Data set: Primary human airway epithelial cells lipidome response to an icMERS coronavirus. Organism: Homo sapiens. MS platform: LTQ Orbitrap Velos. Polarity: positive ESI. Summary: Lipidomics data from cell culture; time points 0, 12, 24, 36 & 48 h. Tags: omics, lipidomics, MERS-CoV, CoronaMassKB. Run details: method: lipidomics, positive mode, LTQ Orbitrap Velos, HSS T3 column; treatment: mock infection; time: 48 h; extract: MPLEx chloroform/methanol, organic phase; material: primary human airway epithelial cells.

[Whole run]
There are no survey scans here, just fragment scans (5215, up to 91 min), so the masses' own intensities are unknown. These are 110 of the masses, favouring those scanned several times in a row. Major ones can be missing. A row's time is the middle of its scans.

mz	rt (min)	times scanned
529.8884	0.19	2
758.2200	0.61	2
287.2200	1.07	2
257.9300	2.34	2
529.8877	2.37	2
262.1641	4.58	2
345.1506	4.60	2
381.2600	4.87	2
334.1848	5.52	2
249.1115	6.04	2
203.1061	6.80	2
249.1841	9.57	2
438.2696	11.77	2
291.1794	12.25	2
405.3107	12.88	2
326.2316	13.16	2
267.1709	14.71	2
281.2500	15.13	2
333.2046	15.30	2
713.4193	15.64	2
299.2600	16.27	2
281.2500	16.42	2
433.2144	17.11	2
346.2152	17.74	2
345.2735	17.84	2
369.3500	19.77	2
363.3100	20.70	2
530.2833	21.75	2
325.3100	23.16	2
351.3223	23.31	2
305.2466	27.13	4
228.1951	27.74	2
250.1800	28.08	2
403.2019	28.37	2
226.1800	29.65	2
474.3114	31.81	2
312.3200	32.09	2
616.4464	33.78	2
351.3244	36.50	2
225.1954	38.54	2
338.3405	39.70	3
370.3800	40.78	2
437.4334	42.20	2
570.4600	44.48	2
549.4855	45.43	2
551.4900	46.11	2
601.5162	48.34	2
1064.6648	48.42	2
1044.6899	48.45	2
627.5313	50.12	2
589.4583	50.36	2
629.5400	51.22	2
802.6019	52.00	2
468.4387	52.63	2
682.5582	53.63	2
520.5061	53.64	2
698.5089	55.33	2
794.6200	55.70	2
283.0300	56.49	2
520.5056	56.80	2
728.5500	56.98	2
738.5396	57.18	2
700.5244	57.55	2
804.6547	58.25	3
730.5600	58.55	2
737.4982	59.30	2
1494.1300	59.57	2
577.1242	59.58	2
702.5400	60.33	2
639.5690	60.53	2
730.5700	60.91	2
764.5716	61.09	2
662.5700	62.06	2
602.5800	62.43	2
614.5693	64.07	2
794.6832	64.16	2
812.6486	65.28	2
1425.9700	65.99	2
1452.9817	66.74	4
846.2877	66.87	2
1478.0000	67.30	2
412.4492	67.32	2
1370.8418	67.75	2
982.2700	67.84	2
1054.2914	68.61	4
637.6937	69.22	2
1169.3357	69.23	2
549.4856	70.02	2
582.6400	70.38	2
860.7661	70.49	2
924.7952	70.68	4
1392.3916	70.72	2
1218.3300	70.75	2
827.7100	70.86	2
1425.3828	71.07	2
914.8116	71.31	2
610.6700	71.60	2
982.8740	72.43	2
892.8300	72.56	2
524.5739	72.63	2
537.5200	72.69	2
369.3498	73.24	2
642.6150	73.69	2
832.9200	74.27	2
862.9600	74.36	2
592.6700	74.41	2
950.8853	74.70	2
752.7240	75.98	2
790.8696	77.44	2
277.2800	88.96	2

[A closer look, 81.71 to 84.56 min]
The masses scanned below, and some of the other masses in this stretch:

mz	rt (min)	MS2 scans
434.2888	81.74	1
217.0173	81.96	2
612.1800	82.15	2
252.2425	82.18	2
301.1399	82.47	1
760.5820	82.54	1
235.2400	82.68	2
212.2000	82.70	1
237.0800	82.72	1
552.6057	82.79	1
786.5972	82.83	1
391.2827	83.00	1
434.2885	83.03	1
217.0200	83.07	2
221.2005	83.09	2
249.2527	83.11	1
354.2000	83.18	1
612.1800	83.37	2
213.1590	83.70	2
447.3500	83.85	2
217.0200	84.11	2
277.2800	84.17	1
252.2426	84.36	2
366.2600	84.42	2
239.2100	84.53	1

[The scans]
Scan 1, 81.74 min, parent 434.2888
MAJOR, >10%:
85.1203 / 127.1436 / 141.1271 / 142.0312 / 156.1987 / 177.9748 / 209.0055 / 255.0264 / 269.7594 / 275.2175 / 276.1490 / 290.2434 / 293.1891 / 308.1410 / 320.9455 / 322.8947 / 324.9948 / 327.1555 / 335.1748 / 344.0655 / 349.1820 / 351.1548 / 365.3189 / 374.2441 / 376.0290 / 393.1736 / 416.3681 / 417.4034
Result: Best ion formula, uncertain: C25H40NO5+. Much of the strong signal is not assigned to this ion.

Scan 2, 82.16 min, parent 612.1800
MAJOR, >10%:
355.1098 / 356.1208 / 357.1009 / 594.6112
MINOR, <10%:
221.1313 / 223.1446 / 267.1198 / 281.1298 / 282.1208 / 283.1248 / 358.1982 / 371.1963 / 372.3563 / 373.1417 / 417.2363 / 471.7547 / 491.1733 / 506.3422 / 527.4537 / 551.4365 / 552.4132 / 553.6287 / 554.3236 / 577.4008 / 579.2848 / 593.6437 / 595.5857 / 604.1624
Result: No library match. Tentative formulas, best first: C29H30N3O12+ 0.12.

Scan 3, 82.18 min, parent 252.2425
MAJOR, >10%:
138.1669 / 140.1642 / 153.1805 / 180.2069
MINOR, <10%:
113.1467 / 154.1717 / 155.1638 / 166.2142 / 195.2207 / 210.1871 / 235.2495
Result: Composition C15H30N3+; not identified further. A better scan would help confirm this. Much of the strong signal is not assigned to this ion.

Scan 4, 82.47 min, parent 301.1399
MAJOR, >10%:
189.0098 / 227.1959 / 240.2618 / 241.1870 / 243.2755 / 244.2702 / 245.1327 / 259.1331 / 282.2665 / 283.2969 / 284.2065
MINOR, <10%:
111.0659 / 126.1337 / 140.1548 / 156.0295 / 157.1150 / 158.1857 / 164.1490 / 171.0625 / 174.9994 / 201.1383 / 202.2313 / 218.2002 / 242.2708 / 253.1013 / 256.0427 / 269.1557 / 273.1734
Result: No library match. Formula: undetermined. By mass alone: 156.0295 C6H6NO4+, 111.0659 C4H7N4+.

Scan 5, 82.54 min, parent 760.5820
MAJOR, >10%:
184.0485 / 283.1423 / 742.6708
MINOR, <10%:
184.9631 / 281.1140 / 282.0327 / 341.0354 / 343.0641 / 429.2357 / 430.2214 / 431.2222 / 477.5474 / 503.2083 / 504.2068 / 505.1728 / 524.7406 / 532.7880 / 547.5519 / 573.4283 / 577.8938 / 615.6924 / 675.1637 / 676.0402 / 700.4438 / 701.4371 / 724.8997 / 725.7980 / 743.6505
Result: Composition C42H83NO8P+; not identified further.
Fragment ions:
- 281.1140: C11H22O6P+

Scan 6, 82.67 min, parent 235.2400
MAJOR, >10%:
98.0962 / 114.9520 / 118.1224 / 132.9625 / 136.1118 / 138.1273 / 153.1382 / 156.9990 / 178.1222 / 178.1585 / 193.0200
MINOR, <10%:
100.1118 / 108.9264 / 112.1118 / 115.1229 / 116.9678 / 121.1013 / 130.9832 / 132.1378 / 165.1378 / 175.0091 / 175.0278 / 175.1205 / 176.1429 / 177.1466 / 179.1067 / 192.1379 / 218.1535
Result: Possibly a dimer of the ion at 118.1224. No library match. Formula: undetermined.

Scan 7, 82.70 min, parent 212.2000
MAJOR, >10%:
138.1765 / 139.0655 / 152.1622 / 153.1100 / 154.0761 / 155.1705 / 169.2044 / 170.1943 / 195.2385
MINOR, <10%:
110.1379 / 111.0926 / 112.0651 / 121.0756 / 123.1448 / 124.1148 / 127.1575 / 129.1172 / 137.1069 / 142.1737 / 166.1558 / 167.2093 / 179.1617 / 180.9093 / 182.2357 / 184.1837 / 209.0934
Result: Best ion formula, uncertain: C13H26NO+. Much of the strong signal is not assigned to this ion.

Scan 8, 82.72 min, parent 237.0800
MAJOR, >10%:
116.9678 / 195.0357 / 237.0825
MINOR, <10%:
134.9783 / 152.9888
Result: Likely inorganic or metal-containing ion.

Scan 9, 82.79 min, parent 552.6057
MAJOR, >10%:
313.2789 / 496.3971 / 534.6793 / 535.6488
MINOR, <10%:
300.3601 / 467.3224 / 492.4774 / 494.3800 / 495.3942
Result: Likely inorganic or metal-containing ion.

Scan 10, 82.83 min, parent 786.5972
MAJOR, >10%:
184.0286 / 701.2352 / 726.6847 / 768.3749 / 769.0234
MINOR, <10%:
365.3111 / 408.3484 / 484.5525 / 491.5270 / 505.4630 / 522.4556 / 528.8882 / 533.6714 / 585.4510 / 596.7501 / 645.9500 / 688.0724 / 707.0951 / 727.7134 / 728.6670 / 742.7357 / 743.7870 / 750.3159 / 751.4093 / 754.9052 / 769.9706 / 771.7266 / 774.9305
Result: Best ion formula, uncertain: C44H85NO8P+. Likely class: Glycerophospholipids.
Fragment ions:
- 184.0286: C8H9O3P+•

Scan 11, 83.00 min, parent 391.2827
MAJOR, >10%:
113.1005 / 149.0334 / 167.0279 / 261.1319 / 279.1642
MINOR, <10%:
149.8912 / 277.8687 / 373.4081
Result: Best ion formula, uncertain: C24H39O4+. Much of the strong signal is not assigned to this ion.

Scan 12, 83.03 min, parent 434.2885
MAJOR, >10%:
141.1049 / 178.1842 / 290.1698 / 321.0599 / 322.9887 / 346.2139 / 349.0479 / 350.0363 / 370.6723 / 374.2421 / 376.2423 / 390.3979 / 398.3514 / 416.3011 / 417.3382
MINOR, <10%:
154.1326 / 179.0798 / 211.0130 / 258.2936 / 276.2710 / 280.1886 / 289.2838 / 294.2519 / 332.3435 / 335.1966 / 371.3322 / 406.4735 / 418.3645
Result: Best ion formula, uncertain: C25H40NO5+. Much of the strong signal is not assigned to this ion.

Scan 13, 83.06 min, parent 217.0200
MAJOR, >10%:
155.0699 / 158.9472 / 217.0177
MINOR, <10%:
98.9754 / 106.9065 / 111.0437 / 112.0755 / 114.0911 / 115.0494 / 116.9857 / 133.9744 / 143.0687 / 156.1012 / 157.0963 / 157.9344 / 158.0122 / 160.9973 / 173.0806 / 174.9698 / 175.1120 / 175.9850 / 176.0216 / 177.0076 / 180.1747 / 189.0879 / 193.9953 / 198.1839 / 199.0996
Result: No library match. Formula: undetermined.

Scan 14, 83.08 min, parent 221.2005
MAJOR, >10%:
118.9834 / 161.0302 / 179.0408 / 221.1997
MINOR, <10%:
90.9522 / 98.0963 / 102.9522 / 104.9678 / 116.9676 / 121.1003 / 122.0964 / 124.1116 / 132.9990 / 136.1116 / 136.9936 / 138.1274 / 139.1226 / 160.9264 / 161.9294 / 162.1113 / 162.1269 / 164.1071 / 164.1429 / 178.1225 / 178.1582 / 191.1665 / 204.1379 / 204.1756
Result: Best ion formula, uncertain: C14H25N2+. Another ion of the same compound would help confirm this.

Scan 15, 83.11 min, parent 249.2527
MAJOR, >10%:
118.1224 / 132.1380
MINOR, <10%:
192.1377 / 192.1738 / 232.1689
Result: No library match. Formula: undetermined. By mass alone: 132.1380 C7H18NO+, 118.1224 C6H16NO+.

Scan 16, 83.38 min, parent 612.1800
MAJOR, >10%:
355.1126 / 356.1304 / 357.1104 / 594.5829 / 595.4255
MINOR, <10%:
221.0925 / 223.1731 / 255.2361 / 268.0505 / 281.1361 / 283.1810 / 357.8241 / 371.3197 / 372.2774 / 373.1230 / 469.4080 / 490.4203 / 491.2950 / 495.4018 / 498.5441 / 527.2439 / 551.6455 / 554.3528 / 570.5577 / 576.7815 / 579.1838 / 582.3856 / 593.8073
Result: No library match. Tentative formulas, best first: C29H30N3O12+ 0.12.

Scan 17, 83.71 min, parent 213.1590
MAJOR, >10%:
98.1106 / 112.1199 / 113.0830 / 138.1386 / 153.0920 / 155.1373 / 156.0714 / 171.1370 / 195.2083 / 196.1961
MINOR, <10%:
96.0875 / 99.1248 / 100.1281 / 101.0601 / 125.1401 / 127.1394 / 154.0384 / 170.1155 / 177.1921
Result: Composition C11H21N2O2+; not identified further. A better scan would help confirm this. Much of the strong signal is not assigned to this ion.

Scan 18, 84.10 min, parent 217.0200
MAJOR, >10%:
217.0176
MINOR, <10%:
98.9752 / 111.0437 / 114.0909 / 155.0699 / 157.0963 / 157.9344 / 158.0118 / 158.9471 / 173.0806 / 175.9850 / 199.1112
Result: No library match. Formula: undetermined.

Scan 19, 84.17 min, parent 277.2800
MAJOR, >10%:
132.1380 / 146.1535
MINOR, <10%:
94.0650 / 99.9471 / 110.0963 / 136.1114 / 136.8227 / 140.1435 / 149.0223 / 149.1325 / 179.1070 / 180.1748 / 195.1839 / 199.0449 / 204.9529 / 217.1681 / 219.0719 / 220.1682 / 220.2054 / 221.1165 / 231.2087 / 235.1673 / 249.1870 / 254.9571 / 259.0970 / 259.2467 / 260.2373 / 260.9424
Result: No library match. Formula: undetermined.

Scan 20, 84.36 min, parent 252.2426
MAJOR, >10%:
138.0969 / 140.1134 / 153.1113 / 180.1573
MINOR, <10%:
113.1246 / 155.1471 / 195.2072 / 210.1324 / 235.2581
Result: Composition C15H30N3+; not identified further. A better scan would help confirm this. Much of the strong signal is not assigned to this ion.

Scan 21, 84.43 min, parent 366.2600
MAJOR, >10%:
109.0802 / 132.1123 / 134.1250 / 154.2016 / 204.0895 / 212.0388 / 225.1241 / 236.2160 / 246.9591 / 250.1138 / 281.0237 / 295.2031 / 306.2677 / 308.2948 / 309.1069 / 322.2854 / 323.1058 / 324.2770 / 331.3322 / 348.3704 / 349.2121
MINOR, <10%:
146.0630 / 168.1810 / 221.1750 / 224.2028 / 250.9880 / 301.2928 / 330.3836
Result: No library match. Formula: undetermined. By mass alone: 132.1123 C5H14N3O+.

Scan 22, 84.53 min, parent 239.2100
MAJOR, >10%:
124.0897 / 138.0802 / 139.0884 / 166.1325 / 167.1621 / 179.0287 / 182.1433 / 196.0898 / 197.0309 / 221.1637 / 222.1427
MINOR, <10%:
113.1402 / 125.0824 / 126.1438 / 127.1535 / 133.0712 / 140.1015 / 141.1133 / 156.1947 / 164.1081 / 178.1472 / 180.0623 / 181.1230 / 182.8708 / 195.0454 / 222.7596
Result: Best ion formula, uncertain: C14H27N2O+. A better scan would help confirm this. Much of the strong signal is not assigned to this ion.

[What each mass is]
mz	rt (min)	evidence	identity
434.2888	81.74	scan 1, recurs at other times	tentatively C25H40NO5+ (the spectrum may be mixed) (perhaps background, or a peak's tail)
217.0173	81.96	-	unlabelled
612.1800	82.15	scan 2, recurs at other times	unlabelled (perhaps background, or a peak's tail)
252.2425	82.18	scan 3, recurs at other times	probably C15H30N3+ (the spectrum may be mixed) (perhaps background, or a peak's tail)
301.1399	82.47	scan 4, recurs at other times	unlabelled (perhaps background, or a peak's tail)
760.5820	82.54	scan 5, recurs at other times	C42H83NO8P+ (perhaps background, or a peak's tail)
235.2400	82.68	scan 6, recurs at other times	unlabelled (perhaps background, or a peak's tail)
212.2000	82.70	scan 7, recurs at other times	tentatively C13H26NO+ (the spectrum may be mixed) (perhaps background, or a peak's tail)
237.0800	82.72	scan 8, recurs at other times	probably an inorganic or metal-containing ion (perhaps background, or a peak's tail)
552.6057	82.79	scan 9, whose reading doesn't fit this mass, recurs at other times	unlabelled (perhaps background, or a peak's tail)
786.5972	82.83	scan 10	tentatively C44H85NO8P+
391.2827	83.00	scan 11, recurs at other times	tentatively C24H39O4+ (the spectrum may be mixed) (perhaps background, or a peak's tail)
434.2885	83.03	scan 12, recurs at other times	tentatively C25H40NO5+ (the spectrum may be mixed) (perhaps background, or a peak's tail)
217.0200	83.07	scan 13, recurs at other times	unlabelled (perhaps background, or a peak's tail)
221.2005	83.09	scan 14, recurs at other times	tentatively C14H25N2+ (perhaps background, or a peak's tail)
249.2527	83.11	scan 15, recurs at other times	unlabelled (perhaps background, or a peak's tail)
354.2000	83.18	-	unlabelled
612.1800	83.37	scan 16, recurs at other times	unlabelled (perhaps background, or a peak's tail)
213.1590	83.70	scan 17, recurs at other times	probably C11H21N2O2+ (the spectrum may be mixed) (perhaps background, or a peak's tail)
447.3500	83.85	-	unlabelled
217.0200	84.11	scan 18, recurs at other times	unlabelled (perhaps background, or a peak's tail)
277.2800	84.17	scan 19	unlabelled
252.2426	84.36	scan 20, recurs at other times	probably C15H30N3+ (the spectrum may be mixed) (perhaps background, or a peak's tail)
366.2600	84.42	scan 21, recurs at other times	unlabelled (perhaps background, or a peak's tail)
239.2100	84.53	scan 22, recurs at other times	tentatively C14H27N2O+ (the spectrum may be mixed) (perhaps background, or a peak's tail)